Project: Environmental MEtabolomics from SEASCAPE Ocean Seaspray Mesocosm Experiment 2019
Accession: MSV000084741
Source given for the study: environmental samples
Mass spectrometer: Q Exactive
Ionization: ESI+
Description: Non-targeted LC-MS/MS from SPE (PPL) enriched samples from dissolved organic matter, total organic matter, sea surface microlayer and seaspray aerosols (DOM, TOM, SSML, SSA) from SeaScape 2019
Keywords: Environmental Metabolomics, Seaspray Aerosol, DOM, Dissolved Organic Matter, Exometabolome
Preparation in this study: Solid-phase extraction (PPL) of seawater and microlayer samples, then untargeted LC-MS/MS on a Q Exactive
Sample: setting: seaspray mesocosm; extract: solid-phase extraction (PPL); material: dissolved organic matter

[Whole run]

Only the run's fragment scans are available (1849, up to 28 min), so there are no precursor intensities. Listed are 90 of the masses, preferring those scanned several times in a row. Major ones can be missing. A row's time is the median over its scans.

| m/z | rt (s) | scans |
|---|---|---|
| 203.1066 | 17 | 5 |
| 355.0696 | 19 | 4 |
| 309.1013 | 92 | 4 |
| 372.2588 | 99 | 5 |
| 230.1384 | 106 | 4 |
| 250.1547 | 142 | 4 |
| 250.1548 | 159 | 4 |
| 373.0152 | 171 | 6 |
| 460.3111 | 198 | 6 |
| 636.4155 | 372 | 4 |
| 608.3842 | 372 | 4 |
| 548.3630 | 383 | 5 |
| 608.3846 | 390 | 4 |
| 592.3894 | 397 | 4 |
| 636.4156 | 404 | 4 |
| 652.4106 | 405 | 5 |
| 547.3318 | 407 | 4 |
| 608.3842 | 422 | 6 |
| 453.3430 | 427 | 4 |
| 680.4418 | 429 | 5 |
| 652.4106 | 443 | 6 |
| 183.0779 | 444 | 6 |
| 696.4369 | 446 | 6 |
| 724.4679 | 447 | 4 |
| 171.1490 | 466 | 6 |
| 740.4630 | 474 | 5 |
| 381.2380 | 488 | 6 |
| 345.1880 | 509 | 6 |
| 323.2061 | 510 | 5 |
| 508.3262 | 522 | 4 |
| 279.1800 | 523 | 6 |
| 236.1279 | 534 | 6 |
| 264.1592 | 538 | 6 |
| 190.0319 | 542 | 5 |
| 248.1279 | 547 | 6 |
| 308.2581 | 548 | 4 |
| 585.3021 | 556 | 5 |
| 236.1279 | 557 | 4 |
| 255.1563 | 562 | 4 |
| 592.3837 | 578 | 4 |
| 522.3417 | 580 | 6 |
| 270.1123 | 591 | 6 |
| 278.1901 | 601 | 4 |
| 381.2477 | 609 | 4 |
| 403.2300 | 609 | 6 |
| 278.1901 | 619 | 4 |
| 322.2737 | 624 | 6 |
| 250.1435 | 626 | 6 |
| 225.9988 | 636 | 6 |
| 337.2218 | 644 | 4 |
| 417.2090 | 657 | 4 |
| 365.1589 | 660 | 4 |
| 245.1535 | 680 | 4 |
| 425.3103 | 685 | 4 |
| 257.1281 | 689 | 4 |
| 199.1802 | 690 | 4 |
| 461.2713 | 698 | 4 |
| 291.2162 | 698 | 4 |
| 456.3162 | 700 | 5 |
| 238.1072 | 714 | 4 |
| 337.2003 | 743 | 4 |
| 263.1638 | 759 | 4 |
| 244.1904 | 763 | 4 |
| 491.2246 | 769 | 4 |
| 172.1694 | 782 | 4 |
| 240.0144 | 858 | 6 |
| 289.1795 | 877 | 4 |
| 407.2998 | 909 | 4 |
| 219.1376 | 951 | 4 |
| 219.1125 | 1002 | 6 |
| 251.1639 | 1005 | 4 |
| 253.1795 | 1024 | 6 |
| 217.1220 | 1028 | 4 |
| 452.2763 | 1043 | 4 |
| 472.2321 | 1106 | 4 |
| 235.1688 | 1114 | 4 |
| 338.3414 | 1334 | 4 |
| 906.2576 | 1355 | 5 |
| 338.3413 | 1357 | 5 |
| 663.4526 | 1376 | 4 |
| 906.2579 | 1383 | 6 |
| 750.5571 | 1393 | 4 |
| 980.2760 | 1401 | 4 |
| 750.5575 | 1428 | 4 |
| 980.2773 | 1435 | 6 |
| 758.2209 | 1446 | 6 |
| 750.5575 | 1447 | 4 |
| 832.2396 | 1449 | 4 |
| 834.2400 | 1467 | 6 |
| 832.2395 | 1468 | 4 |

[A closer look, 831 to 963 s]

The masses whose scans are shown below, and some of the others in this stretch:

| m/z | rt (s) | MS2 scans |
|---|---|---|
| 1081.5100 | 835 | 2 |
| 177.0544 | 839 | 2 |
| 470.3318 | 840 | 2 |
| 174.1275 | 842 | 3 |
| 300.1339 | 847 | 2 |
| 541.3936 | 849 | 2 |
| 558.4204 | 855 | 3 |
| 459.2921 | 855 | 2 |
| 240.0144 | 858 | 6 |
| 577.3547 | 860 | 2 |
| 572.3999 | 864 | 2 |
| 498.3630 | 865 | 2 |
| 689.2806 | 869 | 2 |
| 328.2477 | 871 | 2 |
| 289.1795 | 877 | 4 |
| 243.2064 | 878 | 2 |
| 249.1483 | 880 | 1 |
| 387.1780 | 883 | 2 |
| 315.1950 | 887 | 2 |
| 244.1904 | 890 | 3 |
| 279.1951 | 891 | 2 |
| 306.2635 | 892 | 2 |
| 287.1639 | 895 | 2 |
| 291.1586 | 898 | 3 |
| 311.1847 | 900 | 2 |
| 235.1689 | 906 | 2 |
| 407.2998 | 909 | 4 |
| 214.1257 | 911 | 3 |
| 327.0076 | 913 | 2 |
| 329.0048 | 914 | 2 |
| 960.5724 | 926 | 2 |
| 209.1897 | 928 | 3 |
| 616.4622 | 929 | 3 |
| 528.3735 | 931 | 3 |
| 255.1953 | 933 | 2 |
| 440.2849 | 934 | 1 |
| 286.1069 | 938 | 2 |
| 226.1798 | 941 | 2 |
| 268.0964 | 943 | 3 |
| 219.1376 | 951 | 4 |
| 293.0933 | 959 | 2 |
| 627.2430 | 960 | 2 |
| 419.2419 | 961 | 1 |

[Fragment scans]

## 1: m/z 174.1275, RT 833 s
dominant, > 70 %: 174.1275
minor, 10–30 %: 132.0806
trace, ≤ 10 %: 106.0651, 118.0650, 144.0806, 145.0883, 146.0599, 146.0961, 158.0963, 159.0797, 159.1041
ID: 2,2,4-Trimethyl-1,2-dihydroquinoline, C12H15N, [M+H]+, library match (level 2). SMILES CC1=CC(C)(C)Nc2ccccc21 Isomers are not excluded.
Peak formulas, by exact mass:
  m/z 118.0650 C8H8N+
  m/z 132.0806 C9H10N+
  m/z 144.0806 C10H10N+
  m/z 145.0883 C10H11N+•
  m/z 158.0963 C11H12N+
  m/z 159.1041 C11H13N+•
  m/z 174.1275 C12H16N+ precursor

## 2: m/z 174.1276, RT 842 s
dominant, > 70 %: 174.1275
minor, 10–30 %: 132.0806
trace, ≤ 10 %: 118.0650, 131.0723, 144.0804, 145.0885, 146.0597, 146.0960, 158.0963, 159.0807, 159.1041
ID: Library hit: 2,2,4-Trimethyl-1,2-dihydroquinoline; C12H15N; [M+H]+; CC1=CC(C)(C)Nc2ccccc21.
Peak formulas, by exact mass:
  m/z 118.0650 C8H8N+
  m/z 132.0806 C9H10N+
  m/z 144.0804 C10H10N+
  m/z 145.0885 C10H11N+•
  m/z 158.0963 C11H12N+
  m/z 159.1041 C11H13N+•
  m/z 174.1275 C12H16N+ precursor

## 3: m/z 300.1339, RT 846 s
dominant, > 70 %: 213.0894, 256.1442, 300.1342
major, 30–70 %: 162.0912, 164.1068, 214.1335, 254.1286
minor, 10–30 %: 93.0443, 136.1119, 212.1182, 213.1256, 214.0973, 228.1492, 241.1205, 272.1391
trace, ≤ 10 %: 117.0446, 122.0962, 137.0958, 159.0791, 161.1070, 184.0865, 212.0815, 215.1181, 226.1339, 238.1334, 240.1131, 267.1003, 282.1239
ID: Likely formula C16H17N3O3 ([M+H]+, ion C16H18N3O3+). Estimated probability 0.93.
Peak formulas, by exact mass:
  m/z 93.0443 C5H5N2+
  m/z 117.0446 C7H5N2+
  m/z 122.0962 C8H12N+
  m/z 136.1119 C9H14N+
  m/z 161.1070 C10H13N2+
  m/z 162.0912 C10H12NO+
  m/z 164.1068 C10H14NO+
  m/z 184.0865 C11H10N3+
  m/z 212.0815 C12H10N3O+
  m/z 212.1182 C13H14N3+
  m/z 213.0894 C12H11N3O+•
  m/z 213.1256 C13H15N3+•
  m/z 214.0973 C12H12N3O+
  m/z 214.1335 C13H16N3+
  m/z 226.1339 C14H16N3+
  m/z 228.1492 C14H18N3+
  m/z 238.1334 C15H16N3+
  m/z 240.1131 C14H14N3O+
  m/z 241.1205 C14H15N3O+•
  m/z 254.1286 C15H16N3O+
  m/z 256.1442 C15H18N3O+
  m/z 272.1391 C15H18N3O2+
  m/z 282.1239 C16H16N3O2+
  m/z 300.1342 C16H18N3O3+ precursor

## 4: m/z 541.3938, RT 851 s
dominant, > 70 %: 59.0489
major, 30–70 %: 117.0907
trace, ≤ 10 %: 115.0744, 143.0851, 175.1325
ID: PPG (9), CC(O)COC(C)COC(C)COC(C)COC(C)COC(C)COC(C)COC(C)COC(C)CO; C27H56O10, [M+H]+. No standard was run. Estimated probability 0.92.
Peak formulas, by exact mass:
  m/z 59.0489 C3H7O+
  m/z 115.0744 C6H11O2+
  m/z 117.0907 C6H13O2+
  m/z 143.0851 C11H11+
  m/z 175.1325 C9H19O3+
Possible structures for C27H56O10 [M+H]+ (probability):
  0.92 PPG (9), CC(O)COC(C)COC(C)COC(C)COC(C)COC(C)COC(C)COC(C)COC(C)CO
  0.08 other

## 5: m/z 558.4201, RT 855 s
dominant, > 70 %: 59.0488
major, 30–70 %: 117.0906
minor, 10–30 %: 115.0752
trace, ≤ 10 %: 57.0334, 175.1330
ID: PPG (9), CC(O)COC(C)COC(C)COC(C)COC(C)COC(C)COC(C)COC(C)COC(C)CO; C27H56O10, [M+NH4]+. No standard was run. Estimated probability 0.97. Class: Organooxygen compounds.
Peak formulas, by exact mass:
  m/z 57.0334 C3H5O+
  m/z 59.0488 C3H7O+
  m/z 115.0752 C6H11O2+
  m/z 117.0906 C6H13O2+
  m/z 175.1330 C9H19O3+
Possible structures for C27H56O10 [M+NH4]+ (probability):
  0.97 PPG (9), CC(O)COC(C)COC(C)COC(C)COC(C)COC(C)COC(C)COC(C)COC(C)CO
  0.03 other

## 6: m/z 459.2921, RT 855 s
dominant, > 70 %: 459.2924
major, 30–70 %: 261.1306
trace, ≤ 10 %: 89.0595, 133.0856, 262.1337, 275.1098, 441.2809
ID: Likely formula C22H44O8 ([M+Na]+, ion C22H44NaO8+). Estimated probability 0.98.
Peak formulas, by exact mass:
  m/z 89.0595 C4H9O2+
  m/z 261.1306 C10H22NaO6+
  m/z 275.1098 C10H20NaO7+
  m/z 441.2809 C22H42NaO7+
  m/z 459.2924 C22H44NaO8+ precursor

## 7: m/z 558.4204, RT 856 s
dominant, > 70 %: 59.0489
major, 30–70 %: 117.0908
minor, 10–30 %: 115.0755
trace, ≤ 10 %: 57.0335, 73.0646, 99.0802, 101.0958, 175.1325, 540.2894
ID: PPG (9), CC(O)COC(C)COC(C)COC(C)COC(C)COC(C)COC(C)COC(C)COC(C)CO; C27H56O10, [M+NH4]+. No standard was run. Estimated probability 0.97. Class: Organooxygen compounds.
Peak formulas, by exact mass:
  m/z 57.0335 C3H5O+
  m/z 59.0489 C3H7O+
  m/z 73.0646 C4H9O+
  m/z 99.0802 C6H11O+
  m/z 101.0958 C6H13O+
  m/z 115.0755 C6H11O2+
  m/z 117.0908 C6H13O2+
  m/z 175.1325 C9H19O3+
Possible structures for C27H56O10 [M+NH4]+ (probability):
  0.97 PPG (9), CC(O)COC(C)COC(C)COC(C)COC(C)COC(C)COC(C)COC(C)COC(C)CO
  0.03 other

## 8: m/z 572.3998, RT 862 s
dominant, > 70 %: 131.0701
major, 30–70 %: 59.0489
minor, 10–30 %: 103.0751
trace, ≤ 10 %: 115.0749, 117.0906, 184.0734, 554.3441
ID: Likely formula C27H54O11 ([M+NH4]+, ion C27H58NO11+). Estimated probability 0.99.
Peak formulas, by exact mass:
  m/z 59.0489 C3H7O+
  m/z 103.0751 C5H11O2+
  m/z 117.0906 C6H13O2+
  m/z 131.0701 C6H11O3+
Possible structures for C27H54O11 [M+NH4]+ (probability):
  0.10 CC(O)COC(C)COC(C)COC(C)COC(C)COC(C)COC(C)COC(C)COC(C)C(=O)O (in silico)
  0.08 CC(O)COC(C)COC(C)COC(C)C(=O)OC(C)COC(C)COC(C)COC(C)COC(C)CO
  0.07 CC(O)COC(C)COC(C)COC(C)COC(C)COC(C)COC(C)COC(C)COCCC(=O)O
  0.75 other

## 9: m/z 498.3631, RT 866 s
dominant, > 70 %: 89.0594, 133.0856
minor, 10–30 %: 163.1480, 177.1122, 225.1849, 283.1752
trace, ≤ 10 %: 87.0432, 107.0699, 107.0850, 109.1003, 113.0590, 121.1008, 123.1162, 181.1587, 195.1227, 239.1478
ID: Likely formula C24H48O9 ([M+NH4]+, ion C24H52NO9+). Estimated probability 0.86.
Peak formulas, by exact mass:
  m/z 89.0594 C4H9O2+
  m/z 107.0699 C4H11O3+
  m/z 107.0850 C8H11+
  m/z 121.1008 C9H13+
  m/z 133.0856 C6H13O3+
  m/z 163.1480 C12H19+
  m/z 177.1122 C8H17O4+
  m/z 181.1587 C12H21O+
  m/z 195.1227 C8H19O5+
  m/z 225.1849 C14H25O2+
  m/z 239.1478 C10H23O6+
  m/z 283.1752 C12H27O7+

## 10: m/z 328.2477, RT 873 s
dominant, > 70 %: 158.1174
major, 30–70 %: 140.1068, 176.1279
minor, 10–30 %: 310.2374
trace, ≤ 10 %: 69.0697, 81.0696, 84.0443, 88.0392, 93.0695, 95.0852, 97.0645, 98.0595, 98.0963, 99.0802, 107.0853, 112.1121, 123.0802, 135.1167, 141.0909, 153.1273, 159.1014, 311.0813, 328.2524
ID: C18H33NO4, [M+H]+: C1CCCCCCC(=O)NC(CC(C)C)C(O)CC(=O)OC1C or an isomer (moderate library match).
Peak formulas, by exact mass:
  m/z 107.0853 C8H11+
  m/z 112.1121 C7H14N+
  m/z 123.0802 C8H11O+
  m/z 135.1167 C10H15+
  m/z 140.1068 C8H14NO+
  m/z 158.1174 C8H16NO2+
  m/z 176.1279 C8H18NO3+
  m/z 310.2374 C18H32NO3+

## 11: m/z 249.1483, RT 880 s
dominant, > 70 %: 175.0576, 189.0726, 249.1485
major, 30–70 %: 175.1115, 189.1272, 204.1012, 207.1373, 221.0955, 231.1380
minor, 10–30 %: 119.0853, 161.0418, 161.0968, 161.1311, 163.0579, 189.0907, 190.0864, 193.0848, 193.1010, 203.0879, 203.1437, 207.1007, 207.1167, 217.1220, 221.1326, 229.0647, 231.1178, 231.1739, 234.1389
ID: Likely formula C15H20O3 ([M+H]+, ion C15H21O3+).

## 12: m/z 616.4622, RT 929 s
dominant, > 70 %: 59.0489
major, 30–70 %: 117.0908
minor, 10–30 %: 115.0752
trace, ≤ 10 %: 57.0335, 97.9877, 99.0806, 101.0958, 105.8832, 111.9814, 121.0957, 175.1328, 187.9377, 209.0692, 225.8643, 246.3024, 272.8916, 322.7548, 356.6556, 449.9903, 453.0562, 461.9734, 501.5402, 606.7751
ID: [M+NH4]+ of C30H62O11, probably PPG (10), CC(O)COC(C)COC(C)COC(C)COC(C)COC(C)COC(C)COC(C)COC(C)COC(C)CO. Estimated probability 0.79. Class: Organooxygen compounds.
Peak formulas, by exact mass:
  m/z 57.0335 C3H5O+
  m/z 59.0489 C3H7O+
  m/z 99.0806 C6H11O+
  m/z 115.0752 C6H11O2+
  m/z 117.0908 C6H13O2+
  m/z 175.1328 C9H19O3+
Possible structures for C30H62O11 [M+NH4]+ (probability):
  0.79 PPG (10), CC(O)COC(C)COC(C)COC(C)COC(C)COC(C)COC(C)COC(C)COC(C)COC(C)CO
  0.06 CC(O)COC(C)COC(C)COC(C)COC(C)COCC(C)OCC(C)OCC(C)OCC(C)OCC(C)O
  0.15 other

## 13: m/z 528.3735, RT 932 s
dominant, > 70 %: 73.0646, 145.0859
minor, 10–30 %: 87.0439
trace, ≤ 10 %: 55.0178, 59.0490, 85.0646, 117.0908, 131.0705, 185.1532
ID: Likely formula C25H50O10 ([M+NH4]+, ion C25H54NO10+). Estimated probability 0.84.
Peak formulas, by exact mass:
  m/z 59.0490 C3H7O+
  m/z 73.0646 C4H9O+
  m/z 87.0439 C4H7O2+
  m/z 145.0859 C7H13O3+

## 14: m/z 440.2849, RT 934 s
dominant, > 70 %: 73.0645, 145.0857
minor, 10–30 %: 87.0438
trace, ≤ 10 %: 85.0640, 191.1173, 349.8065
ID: Likely formula C20H38O9 ([M+NH4]+, ion C20H42NO9+). Estimated probability 0.79.
Peak formulas, by exact mass:
  m/z 73.0645 C4H9O+
  m/z 87.0438 C4H7O2+
  m/z 145.0857 C7H13O3+

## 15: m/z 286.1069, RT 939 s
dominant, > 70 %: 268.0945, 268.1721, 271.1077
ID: The ion is C16H16NO4+. This scan alone may not settle the call.

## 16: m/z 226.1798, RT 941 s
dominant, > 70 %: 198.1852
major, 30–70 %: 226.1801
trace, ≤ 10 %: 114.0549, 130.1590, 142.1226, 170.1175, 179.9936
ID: Tentatively 5-(dibutylamino)-5-oxopentanoic acid, CCCCN(CCCC)C(=O)CCCC(=O)O or a related isomer (C13H25NO3, [M+H-H2O]+). Estimated probability 0.52. Class: Fatty Acyls.
Peak formulas, by exact mass:
  m/z 142.1226 C8H16NO+
  m/z 170.1175 C9H16NO2+
  m/z 198.1852 C12H24NO+
  m/z 226.1801 C13H24NO2+ precursor
Possible structures for C13H25NO3 [M+H-H2O]+ (probability):
  0.33 5-(dibutylamino)-5-oxopentanoic acid, CCCCN(CCCC)C(=O)CCCC(=O)O
  0.06 5-[bis(2-methylpropyl)amino]-5-oxopentanoic acid, CC(C)CN(CC(C)C)C(=O)CCCC(=O)O
  0.61 other

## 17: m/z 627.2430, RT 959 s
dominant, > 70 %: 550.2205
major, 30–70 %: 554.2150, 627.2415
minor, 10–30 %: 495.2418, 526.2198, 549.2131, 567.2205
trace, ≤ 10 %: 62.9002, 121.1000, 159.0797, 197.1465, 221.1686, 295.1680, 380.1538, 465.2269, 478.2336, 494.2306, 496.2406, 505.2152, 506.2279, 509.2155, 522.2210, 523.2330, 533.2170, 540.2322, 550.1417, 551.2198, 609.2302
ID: Tentative formulas, best first: C35H36FN4O4S+ 0.16.

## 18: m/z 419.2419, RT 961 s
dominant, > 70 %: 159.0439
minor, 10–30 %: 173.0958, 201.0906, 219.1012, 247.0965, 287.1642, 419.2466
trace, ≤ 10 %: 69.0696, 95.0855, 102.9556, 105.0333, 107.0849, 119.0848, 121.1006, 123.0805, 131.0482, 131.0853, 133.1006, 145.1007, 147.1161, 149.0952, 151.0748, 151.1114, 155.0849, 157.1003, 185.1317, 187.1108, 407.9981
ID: Best ion formula, uncertain: C24H35O6+. Estimated probability 0.64.
Peak formulas, by exact mass:
  m/z 105.0333 C7H5O+
  m/z 159.0439 C10H7O2+
  m/z 173.0958 C12H13O+
  m/z 201.0906 C13H13O2+
  m/z 219.1012 C13H15O3+
  m/z 247.0965 C14H15O4+
  m/z 287.1642 C18H23O3+
  m/z 419.2466 C24H35O6+ precursor

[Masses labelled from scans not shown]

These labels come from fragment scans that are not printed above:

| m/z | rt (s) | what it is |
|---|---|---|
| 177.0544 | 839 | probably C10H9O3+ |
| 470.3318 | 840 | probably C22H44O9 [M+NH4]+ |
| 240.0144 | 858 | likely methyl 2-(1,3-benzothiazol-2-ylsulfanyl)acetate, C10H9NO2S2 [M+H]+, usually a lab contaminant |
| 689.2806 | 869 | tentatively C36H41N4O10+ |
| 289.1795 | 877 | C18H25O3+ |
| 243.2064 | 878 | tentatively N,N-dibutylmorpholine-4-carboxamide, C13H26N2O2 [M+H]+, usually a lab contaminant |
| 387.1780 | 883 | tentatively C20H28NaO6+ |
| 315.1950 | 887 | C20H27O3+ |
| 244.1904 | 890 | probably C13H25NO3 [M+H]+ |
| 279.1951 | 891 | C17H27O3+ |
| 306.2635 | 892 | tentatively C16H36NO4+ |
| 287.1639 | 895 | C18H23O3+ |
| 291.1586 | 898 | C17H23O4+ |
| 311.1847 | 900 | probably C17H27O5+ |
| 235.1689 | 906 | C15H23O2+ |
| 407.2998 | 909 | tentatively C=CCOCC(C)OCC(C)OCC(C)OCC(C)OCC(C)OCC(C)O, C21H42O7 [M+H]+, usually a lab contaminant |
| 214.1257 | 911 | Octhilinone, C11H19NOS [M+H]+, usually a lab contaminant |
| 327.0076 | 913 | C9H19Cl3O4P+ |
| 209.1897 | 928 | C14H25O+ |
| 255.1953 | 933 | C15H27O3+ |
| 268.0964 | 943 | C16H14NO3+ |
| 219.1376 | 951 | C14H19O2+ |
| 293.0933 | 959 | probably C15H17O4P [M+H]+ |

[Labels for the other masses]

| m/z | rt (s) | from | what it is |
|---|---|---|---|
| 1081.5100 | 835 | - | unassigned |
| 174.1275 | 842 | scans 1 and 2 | putatively 2,2,4-Trimethyl-1,2-dihydroquinoline, C12H15N [M+H]+, usually a lab contaminant |
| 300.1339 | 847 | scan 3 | probably C16H17N3O3 [M+H]+ |
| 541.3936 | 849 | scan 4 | PPG (9), C27H56O10 [M+H]+, usually a lab contaminant |
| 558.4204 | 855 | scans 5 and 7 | PPG (9), C27H56O10 [M+NH4]+, usually a lab contaminant |
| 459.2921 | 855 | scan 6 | probably C22H44O8 [M+Na]+ |
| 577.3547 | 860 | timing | probably [M+Na]+ of the molecule that gives 572.3999 (C27H54O11) |
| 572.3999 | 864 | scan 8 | probably C27H54O11 [M+NH4]+ |
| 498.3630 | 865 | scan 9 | probably C24H48O9 [M+NH4]+ |
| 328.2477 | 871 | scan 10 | tentatively CC(C)CC1NC(=O)CCCCCCCC(C)OC(=O)CC1O or an isomer, C18H33NO4 [M+H]+ |
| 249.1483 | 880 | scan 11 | probably C15H20O3 [M+H]+ |
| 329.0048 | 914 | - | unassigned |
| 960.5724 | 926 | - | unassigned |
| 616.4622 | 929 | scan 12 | likely PPG (10), C30H62O11 [M+NH4]+, usually a lab contaminant |
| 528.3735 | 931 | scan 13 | probably C25H50O10 [M+NH4]+ |
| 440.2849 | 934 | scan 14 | probably C20H38O9 [M+NH4]+ |
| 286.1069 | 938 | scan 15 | probably C16H16NO4+ |
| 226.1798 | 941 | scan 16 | tentatively 5-(dibutylamino)-5-oxopentanoic acid or an isomer, C13H25NO3 [M+H-H2O]+ |
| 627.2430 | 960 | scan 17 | unassigned |
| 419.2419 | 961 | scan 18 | tentatively C24H35O6+ |

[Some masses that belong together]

- At 864 s, 2 masses probably come from one molecule, C27H54O11: 572.3999 [M+NH4]+ and 577.3547 [M+Na]+.